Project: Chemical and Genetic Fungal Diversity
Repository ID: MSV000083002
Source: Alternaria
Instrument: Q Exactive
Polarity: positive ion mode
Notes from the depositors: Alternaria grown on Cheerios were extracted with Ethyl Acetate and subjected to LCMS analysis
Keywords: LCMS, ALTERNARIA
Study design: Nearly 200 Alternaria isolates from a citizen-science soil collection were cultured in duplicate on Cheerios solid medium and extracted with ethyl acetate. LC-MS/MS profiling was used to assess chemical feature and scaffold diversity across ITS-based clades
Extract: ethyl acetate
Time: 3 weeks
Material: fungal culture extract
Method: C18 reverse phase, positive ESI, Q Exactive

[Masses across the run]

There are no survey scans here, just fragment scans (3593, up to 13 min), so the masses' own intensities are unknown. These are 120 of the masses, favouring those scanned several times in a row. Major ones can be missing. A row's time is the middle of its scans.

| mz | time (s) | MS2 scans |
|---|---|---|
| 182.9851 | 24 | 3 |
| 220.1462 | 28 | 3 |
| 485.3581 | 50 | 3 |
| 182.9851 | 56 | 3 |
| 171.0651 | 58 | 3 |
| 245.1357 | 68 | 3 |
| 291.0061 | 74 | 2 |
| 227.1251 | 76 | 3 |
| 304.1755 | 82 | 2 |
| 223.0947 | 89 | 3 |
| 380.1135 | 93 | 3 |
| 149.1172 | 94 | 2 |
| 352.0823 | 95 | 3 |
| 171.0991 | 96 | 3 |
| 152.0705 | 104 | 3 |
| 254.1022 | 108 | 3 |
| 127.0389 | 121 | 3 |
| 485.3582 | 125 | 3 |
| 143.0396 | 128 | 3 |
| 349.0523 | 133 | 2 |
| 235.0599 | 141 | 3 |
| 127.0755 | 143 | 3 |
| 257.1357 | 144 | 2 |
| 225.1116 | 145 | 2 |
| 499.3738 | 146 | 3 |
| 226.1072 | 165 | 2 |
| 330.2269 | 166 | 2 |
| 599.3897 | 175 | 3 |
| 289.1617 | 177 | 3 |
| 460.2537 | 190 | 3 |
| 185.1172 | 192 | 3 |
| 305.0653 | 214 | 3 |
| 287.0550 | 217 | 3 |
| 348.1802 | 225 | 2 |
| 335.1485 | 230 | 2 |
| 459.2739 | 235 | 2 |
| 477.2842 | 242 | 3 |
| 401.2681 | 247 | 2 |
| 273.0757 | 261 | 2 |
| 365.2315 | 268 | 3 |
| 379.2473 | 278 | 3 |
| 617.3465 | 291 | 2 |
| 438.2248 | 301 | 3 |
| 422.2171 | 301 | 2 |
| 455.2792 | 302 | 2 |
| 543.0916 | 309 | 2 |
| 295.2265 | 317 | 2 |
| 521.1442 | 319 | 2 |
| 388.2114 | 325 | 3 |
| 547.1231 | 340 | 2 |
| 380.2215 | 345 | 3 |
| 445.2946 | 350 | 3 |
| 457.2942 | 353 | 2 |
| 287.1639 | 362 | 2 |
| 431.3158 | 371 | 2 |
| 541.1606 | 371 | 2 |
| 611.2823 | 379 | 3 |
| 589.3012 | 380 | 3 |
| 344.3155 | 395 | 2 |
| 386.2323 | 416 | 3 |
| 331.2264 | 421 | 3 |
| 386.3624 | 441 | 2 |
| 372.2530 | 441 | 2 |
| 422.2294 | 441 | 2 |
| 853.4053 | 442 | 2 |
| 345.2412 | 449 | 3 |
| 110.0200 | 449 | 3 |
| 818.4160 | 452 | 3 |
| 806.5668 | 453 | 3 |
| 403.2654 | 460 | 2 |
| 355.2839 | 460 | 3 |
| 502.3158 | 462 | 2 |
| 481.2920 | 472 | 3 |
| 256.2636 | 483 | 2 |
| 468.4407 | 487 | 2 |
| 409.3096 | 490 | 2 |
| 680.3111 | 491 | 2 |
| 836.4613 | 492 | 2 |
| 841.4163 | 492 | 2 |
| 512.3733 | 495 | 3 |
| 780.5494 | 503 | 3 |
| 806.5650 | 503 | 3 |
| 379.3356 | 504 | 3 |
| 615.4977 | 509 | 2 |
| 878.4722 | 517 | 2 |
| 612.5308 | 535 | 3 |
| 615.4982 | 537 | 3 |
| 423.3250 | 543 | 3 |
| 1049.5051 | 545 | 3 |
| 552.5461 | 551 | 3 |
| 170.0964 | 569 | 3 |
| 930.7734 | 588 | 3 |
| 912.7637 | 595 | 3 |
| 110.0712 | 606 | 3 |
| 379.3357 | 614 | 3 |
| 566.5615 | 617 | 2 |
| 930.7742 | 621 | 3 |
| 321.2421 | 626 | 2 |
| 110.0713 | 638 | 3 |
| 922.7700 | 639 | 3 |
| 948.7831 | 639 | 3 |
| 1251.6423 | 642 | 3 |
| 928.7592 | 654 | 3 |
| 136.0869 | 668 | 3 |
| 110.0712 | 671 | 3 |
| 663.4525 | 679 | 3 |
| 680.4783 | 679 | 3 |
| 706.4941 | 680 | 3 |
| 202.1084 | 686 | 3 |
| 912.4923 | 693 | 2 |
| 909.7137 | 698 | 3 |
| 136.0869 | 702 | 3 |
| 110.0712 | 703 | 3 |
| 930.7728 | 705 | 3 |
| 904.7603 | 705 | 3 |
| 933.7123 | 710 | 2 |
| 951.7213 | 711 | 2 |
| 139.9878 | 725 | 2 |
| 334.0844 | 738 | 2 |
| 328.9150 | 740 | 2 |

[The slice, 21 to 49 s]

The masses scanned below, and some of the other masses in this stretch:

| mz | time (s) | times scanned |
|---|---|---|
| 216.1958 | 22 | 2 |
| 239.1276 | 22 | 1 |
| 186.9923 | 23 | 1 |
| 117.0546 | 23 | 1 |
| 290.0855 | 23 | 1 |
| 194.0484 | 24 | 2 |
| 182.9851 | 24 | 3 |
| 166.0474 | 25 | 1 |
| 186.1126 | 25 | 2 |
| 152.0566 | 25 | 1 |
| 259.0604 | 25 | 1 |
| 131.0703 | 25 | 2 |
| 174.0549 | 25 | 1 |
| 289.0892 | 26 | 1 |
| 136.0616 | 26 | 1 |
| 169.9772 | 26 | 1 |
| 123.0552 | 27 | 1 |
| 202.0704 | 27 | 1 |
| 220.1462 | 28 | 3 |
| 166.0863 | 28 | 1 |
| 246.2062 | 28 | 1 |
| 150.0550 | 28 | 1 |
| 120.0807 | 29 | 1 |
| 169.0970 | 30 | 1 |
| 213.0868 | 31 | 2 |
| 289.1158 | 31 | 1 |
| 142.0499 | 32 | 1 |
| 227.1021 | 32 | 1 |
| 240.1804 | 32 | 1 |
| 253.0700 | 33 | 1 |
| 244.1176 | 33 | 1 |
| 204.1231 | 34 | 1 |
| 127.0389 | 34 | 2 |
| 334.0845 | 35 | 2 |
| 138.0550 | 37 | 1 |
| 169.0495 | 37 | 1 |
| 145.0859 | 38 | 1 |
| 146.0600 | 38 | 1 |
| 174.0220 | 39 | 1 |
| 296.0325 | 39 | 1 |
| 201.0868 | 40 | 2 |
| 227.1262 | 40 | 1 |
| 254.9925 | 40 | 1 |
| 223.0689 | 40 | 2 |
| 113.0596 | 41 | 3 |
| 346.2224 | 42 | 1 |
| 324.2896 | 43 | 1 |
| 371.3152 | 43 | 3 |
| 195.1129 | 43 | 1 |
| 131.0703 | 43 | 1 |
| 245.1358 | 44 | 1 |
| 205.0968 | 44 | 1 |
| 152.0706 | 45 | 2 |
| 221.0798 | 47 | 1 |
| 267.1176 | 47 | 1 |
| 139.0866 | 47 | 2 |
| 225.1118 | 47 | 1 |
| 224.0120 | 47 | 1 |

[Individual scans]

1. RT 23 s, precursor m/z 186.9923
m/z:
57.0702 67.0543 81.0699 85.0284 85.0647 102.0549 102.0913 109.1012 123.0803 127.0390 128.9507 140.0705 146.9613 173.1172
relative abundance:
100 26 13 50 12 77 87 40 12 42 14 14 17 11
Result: Unassigned.

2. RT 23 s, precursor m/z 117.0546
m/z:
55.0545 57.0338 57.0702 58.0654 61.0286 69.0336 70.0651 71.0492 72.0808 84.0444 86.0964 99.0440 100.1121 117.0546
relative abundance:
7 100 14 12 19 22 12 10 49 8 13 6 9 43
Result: Neutral losses: C2H4O2 to 57.0338. By mass alone: 99.0440 C5H7O2+, 71.0492 C4H7O+, 69.0336 C4H5O+, 61.0286 C2H5O2+, 57.0702 C4H9+, 57.0338 C3H5O+, 55.0545 C4H7+.

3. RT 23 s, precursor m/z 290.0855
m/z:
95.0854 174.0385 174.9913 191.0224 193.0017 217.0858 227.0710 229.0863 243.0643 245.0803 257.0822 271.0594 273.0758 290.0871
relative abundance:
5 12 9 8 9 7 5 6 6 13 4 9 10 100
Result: Reads as metal adduct ion. (p = 0.65)

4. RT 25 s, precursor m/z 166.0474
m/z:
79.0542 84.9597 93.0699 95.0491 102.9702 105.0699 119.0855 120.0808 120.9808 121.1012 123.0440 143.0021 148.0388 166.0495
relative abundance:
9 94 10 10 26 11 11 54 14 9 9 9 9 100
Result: By mass alone: 148.0388 C8H6NO2+, 95.0491 C6H7O+.

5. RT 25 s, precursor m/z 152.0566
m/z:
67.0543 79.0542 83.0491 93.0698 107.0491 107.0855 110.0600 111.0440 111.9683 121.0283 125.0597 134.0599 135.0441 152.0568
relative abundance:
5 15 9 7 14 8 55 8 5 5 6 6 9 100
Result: Ion formula probably C5H6N5O+.

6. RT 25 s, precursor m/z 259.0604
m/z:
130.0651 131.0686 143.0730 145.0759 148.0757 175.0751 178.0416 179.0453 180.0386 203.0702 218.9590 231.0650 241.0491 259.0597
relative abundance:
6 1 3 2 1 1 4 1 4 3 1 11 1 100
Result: Ion formula C14H11O5+; adduct and structure open. This scan alone may not settle the call.

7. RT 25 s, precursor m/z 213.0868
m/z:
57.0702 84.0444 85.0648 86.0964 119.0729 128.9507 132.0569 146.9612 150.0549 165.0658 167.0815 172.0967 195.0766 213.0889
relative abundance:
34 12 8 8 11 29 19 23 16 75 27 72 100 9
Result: [M+H]+ of C9H12N2O4; best candidate, uncertain: NC(CO)C(O)c1ccc([N+](=O)[O-])cc1. (p = 0.63).
Peaks: 57.0702 = C4H9+; 84.0444 = C4H6NO+; 85.0648 = C5H9O+; 119.0729 = C8H9N+•; 150.0549 = C8H8NO2+; 165.0658 = C8H9N2O2+; 167.0815 = C8H11N2O2+; 195.0766 = C9H11N2O3+; 213.0889 = C9H13N2O4+ (precursor)
Ranked candidates for C9H12N2O4 [M+H]+: NC(CO)C(O)c1ccc([N+](=O)[O-])cc1 (0.63); not listed (0.37)

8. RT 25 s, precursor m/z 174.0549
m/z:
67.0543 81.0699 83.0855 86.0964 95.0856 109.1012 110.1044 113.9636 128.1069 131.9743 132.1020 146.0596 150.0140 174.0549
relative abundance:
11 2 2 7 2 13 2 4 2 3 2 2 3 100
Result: Ion formula probably C10H8NO2+. This scan alone may not settle the call.

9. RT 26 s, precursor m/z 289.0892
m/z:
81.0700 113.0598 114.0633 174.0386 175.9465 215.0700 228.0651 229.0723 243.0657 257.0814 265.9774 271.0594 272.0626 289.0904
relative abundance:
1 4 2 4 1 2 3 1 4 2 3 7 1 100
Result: By mass alone: 113.0598 C6H9O2+, 81.0700 C6H9+.

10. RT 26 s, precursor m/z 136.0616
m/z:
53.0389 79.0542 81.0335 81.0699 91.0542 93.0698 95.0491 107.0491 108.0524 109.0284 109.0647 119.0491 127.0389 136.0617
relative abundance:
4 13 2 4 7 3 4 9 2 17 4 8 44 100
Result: Ion formula probably C5H6N5+.

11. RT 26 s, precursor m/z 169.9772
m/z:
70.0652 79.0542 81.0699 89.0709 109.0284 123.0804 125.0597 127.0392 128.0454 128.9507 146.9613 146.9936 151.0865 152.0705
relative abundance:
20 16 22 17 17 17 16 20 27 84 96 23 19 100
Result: Likely iron adduct ion: FeC4H6N2O2+. (p = 0.88)

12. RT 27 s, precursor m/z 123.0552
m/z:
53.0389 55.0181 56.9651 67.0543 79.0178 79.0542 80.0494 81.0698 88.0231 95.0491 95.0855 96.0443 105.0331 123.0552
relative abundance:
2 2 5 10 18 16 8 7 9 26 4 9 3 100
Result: Ion formula C6H7N2O+; adduct and structure open.

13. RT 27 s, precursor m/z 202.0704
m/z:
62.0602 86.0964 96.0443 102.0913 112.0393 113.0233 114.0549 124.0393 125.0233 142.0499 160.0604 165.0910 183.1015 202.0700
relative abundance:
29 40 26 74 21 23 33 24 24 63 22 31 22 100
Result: Ion formula probably C8H12NO5+. (p = 0.79).
Peaks: 62.0602 = C2H8NO+; 86.0964 = C5H12N+; 96.0443 = C5H6NO+; 102.0913 = C5H12NO+; 112.0393 = C5H6NO2+; 113.0233 = C5H5O3+; 114.0549 = C5H8NO2+; 124.0393 = C6H6NO2+; 125.0233 = C6H5O3+; 142.0499 = C6H8NO3+; 160.0604 = C6H10NO4+; 202.0700 = C8H12NO5+ (precursor)
Ranked candidates for C8H13NO6 [M+H-H2O]+: CC(=O)NC1C(=O)OC(CO)C(O)C1O (0.17); not listed (0.83)

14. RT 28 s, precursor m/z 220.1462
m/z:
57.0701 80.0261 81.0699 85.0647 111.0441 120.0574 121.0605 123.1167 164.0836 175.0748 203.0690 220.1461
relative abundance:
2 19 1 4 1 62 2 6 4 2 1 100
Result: Ion C11H23ClNO+, likely [M+H]+ of C11H22ClNO; structure open. (p = 0.79). Likely class: Piperidines.
Peaks: 80.0261 = C2H7ClN+; 85.0647 = C5H9O+; 120.0574 = C5H11ClN+; 123.1167 = C9H15+; 164.0836 = C7H15ClNO+; 220.1461 = C11H23ClNO+ (precursor)
Ranked candidates for C11H22ClNO [M+H]+: CC1(C)CC(O)CC(C)(C)N1CCCl (in silico) (0.18); not listed (0.82)

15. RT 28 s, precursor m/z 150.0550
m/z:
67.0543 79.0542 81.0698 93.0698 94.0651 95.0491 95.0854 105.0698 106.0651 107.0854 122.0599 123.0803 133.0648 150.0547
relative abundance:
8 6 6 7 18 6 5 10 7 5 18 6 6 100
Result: Ion formula probably C8H8NO2+. (p = 0.86).
Peaks: 67.0543 = C5H7+; 79.0542 = C6H7+; 94.0651 = C6H8N+; 95.0491 = C6H7O+; 106.0651 = C7H8N+; 122.0599 = C7H8NO+; 150.0547 = C8H8NO2+ (precursor)

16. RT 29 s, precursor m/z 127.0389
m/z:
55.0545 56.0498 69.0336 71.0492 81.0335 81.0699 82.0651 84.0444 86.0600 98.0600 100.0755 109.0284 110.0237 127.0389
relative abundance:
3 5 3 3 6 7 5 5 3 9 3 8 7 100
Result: Ion formula C6H7O3+; adduct and structure open.

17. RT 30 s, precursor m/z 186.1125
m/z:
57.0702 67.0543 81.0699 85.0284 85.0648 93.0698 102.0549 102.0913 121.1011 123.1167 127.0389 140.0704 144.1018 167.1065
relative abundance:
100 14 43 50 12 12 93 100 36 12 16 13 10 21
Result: Ion C9H16NO3+, likely [M+H]+ of C9H15NO3; structure open. (p = 0.82).
Peaks: 57.0702 = C4H9+; 67.0543 = C5H7+; 81.0699 = C6H9+; 85.0284 = C4H5O2+; 85.0648 = C5H9O+; 93.0698 = C7H9+; 102.0549 = C4H8NO2+; 102.0913 = C5H12NO+; 127.0389 = C6H7O3+; 140.0704 = C7H10NO2+; 144.1018 = C7H14NO2+
Ranked candidates for C9H15NO3 [M+H]+: CC(=O)CC(=O)NC(=O)CC(C)C (in silico) (0.07); 2-methyl-N-(3-oxobutanoyl)butanamide, CCC(C)C(=O)NC(=O)CC(C)=O (0.06); N-(3-oxobutanoyl)pentanamide, CCCCC(=O)NC(=O)CC(C)=O (0.04); not listed (0.83)

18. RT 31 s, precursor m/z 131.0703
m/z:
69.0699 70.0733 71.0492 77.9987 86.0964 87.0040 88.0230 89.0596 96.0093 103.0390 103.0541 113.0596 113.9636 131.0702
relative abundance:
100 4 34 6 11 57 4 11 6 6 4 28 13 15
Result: Neutral losses: H2O to 113.0596, C2H2O to 89.0596, C2H4O2 to 71.0492. By mass alone: 113.0596 C6H9O2+, 103.0390 C4H7O3+, 89.0596 C4H9O2+, 71.0492 C4H7O+, 69.0699 C5H9+.

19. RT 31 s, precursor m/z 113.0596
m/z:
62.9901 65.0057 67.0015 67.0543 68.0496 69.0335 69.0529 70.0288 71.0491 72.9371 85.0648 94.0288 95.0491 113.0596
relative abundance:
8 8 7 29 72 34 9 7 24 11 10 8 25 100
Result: Ion formula C6H9O2+; adduct and structure open. (p = 1.00).
Peaks: 67.0543 = C5H7+; 69.0335 = C4H5O+; 71.0491 = C4H7O+; 85.0648 = C5H9O+; 95.0491 = C6H7O+; 113.0596 = C6H9O2+ (precursor)
Ranked candidates for C6H10O3 [M+H-H2O]+: (Hydroxyethyl)methacrylate, C=C(C)C(=O)OCCO (0.14); not listed (0.86)

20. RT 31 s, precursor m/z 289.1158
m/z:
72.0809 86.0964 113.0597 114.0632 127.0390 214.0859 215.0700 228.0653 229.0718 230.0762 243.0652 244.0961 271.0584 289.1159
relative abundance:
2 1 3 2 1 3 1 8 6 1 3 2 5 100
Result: Ion formula probably C13H18N2NaO4+. This ion alone may not settle the call.

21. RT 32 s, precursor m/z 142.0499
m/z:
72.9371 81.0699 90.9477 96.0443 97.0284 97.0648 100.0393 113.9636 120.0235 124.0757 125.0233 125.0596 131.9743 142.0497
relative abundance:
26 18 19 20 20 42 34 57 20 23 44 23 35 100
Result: Ion formula C6H8NO3+; adduct and structure open. This scan alone may not settle the call.

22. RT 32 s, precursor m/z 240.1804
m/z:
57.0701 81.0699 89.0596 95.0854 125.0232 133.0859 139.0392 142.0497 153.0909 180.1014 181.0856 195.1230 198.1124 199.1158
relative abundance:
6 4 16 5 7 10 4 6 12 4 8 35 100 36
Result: Ion formula probably C10H26NO5+. This scan alone may not settle the call. Much of the strong signal is not assigned to this ion.

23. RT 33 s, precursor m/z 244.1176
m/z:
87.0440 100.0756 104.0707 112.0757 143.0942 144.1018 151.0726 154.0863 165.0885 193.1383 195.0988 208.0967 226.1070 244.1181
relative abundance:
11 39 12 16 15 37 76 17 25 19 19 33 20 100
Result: Ion formula C11H18NO5+; adduct and structure open. This ion alone may not settle the call. (p = 0.91).
Peaks: 87.0440 = C4H7O2+; 100.0756 = C5H10NO+; 104.0707 = C4H10NO2+; 112.0757 = C6H10NO+; 144.1018 = C7H14NO2+; 154.0863 = C8H12NO2+; 208.0967 = C11H14NO3+; 226.1070 = C11H16NO4+; 244.1181 = C11H18NO5+ (precursor)

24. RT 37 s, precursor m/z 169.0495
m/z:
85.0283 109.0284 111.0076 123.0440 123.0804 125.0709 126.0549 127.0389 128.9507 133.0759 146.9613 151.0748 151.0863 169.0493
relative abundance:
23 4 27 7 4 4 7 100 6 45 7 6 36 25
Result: Ion C8H9O4+, likely [M+H]+ of C8H8O4; structure open. (p = 0.74).
Peaks: 85.0283 = C4H5O2+; 109.0284 = C6H5O2+; 111.0076 = C5H3O3+; 123.0440 = C7H7O2+; 127.0389 = C6H7O3+; 169.0493 = C8H9O4+ (precursor)

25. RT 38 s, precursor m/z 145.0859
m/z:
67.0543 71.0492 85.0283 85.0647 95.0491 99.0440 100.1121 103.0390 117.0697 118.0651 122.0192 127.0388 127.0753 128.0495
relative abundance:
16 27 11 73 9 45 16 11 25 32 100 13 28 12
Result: Ion C7H13O3+, likely [M+H]+ of C7H12O3; structure open. (p = 0.88).
Peaks: 67.0543 = C5H7+; 71.0492 = C4H7O+; 85.0283 = C4H5O2+; 85.0647 = C5H9O+; 95.0491 = C6H7O+; 99.0440 = C5H7O2+; 103.0390 = C4H7O3+; 127.0753 = C7H11O2+

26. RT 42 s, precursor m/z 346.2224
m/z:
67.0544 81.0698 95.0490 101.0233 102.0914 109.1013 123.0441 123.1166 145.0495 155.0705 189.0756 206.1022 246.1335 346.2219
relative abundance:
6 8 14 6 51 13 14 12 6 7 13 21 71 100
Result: Ion C17H32NO6+, likely [M+H]+ of C17H31NO6; structure open. (p = 0.96).
Peaks: 67.0544 = C5H7+; 81.0698 = C6H9+; 95.0490 = C6H7O+; 101.0233 = C4H5O3+; 102.0914 = C5H12NO+; 109.1013 = C8H13+; 123.0441 = C7H7O2+; 123.1166 = C9H15+; 145.0495 = C6H9O4+; 155.0705 = C8H11O3+; 189.0756 = C8H13O5+; 206.1022 = C8H16NO5+; 246.1335 = C11H20NO5+; 346.2219 = C17H32NO6+ (precursor)
Ranked candidates for C17H31NO6 [M+H]+: CC1(C)CC(O)CC(C)(C)N1CCOC(=O)CCC(=O)OCCO (in silico) (0.16); COC(=O)CC(OCCN1C(C)(C)CC(O)CC1(C)C)C(=O)OC (0.03); not listed (0.81)

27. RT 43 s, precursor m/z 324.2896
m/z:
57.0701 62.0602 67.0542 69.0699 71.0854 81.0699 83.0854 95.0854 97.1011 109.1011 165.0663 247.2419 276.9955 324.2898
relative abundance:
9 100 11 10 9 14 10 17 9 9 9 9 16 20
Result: NAE 18:2, C20H37NO2, [M+H]+; N-acylethanolamine by its class-specific fragments.
Peaks: 57.0701 = C4H9+; 62.0602 = C2H8NO+; 67.0542 = C5H7+; 69.0699 = C5H9+; 71.0854 = C5H11+; 81.0699 = C6H9+; 83.0854 = C6H11+; 95.0854 = C7H11+; 97.1011 = C7H13+; 109.1011 = C8H13+; 247.2419 = C18H31+; 324.2898 = C20H38NO2+ (precursor)

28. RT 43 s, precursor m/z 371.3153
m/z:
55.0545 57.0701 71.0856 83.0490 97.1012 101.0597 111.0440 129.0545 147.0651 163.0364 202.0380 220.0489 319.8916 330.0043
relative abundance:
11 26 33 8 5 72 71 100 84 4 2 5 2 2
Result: Neutral formula C22H42O4 ([M+H]+); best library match Di(2-ethylhexyl) adipate, SMILES CCCCC(CC)COC(=O)CCCCC(=O)OCC(CC)CCCC. Compound class: Lipids and lipid-like molecules > Fatty Acyls.
Peaks: 55.0545 = C4H7+; 57.0701 = C4H9+ (*CCCC); 71.0856 = C5H11+; 83.0490 = C5H7O+; 101.0597 = C5H9O2+; 111.0440 = C6H7O2+; 129.0545 = C6H9O3+; 147.0651 = C6H11O4+

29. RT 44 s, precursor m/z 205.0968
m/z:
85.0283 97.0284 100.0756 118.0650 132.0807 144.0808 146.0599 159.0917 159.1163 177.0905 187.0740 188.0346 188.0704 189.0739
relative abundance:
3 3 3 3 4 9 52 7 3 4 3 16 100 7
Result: C11H12N2O2, [M+H]+: Tryptophan or an isomer (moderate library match). NC(Cc1c[nH]c2ccccc12)C(=O)O Alternative with the same formula: O=C(O)CNCc1c[nH]c2ccccc12. Class: Organoheterocyclic compounds / Indoles and derivatives.
Peaks: 118.0650 = C8H8N+; 132.0807 = C9H10N+; 144.0808 = C10H10N+; 146.0599 = C9H8NO+; 159.0917 = C10H11N2+; 188.0704 = C11H10NO2+

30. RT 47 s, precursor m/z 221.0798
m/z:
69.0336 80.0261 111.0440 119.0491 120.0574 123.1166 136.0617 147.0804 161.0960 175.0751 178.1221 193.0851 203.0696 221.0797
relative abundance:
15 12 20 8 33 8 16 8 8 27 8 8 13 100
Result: Ion formula C12H13O4+; adduct and structure open. (p = 1.00).
Peaks: 69.0336 = C4H5O+; 80.0261 = C5H4O+•; 111.0440 = C6H7O2+; 119.0491 = C8H7O+; 120.0574 = C8H8O+•; 147.0804 = C10H11O+; 175.0751 = C11H11O2+; 193.0851 = C11H13O3+; 203.0696 = C12H11O3+; 221.0797 = C12H13O4+ (precursor)

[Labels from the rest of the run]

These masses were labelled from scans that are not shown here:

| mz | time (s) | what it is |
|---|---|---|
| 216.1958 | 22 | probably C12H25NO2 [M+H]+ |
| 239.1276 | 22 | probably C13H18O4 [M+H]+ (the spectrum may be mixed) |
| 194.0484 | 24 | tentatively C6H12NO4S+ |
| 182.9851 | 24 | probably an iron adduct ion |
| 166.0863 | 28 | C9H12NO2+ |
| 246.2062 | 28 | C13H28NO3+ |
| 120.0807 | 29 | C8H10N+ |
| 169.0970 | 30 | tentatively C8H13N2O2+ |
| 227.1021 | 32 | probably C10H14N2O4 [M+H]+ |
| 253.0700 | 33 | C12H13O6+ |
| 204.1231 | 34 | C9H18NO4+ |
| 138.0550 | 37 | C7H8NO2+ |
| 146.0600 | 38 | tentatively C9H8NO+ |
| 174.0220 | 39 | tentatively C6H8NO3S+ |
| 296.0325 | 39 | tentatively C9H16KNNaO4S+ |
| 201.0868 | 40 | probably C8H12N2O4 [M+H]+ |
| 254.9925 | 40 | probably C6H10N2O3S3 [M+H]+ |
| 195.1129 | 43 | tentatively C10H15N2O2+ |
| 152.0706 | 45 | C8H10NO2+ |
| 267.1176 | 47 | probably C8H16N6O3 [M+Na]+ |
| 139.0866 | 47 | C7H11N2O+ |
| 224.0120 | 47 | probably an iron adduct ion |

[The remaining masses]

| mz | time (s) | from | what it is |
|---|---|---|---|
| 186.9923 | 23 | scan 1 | unknown |
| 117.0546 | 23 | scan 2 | unknown |
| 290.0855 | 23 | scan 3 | probably a metal adduct ion |
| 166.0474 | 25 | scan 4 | unknown |
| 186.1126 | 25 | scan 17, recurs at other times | probably C9H15NO3 [M+H]+ (perhaps background, or a peak's tail) |
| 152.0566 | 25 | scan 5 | tentatively C5H6N5O+ |
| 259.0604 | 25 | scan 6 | probably C14H11O5+ |
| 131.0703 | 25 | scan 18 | unknown |
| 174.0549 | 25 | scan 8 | tentatively C10H8NO2+ |
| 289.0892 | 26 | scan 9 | unknown |
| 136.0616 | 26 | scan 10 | tentatively C5H6N5+ |
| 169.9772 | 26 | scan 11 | probably an iron adduct ion |
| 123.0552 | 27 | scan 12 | probably C6H7N2O+ |
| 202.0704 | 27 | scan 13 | tentatively C8H12NO5+ |
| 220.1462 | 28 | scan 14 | probably C11H22ClNO [M+H]+ |
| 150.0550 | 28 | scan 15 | tentatively C8H8NO2+ |
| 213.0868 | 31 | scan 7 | tentatively NC(CO)C(O)c1ccc([N+](=O)[O-])cc1, C9H12N2O4 [M+H]+ |
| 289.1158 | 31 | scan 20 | tentatively C13H18N2NaO4+ |
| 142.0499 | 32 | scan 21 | probably C6H8NO3+ |
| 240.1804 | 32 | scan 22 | tentatively C10H26NO5+ (the spectrum may be mixed) |
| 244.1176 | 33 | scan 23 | probably C11H18NO5+ |
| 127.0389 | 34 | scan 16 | probably C6H7O3+ |
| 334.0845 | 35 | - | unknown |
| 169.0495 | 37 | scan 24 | probably C8H8O4 [M+H]+ |
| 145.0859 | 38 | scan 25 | probably C7H12O3 [M+H]+ |
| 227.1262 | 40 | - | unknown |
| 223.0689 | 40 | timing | probably [M+Na]+ of the molecule that gives 201.0868 (C8H12N2O4) |
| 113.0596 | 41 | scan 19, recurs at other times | C6H9O2+ (perhaps background, or a peak's tail) |
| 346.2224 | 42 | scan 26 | probably C17H31NO6 [M+H]+ |
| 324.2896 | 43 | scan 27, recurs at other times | NAE 18:2, C20H37NO2 [M+H]+ (perhaps background, or a peak's tail) |
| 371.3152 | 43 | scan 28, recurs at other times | putatively Di(2-ethylhexyl) adipate, C22H42O4 [M+H]+, usually a lab contaminant (perhaps background, or a peak's tail) |
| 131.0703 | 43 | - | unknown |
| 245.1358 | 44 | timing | probably [M+H]+ of the molecule that gives 267.1176 (C8H16N6O3) |
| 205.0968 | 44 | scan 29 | tentatively Tryptophan or an isomer, C11H12N2O2 [M+H]+ |
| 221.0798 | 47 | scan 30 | C12H13O4+ |
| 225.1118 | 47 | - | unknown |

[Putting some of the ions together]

- At 40 s, 2 masses probably come from one molecule, C8H12N2O4: 201.0868 [M+H]+ and 223.0689 [M+Na]+.
- At 47 s, 2 masses probably come from one molecule, C8H16N6O3: 267.1176 [M+Na]+ and 245.1358 [M+H]+.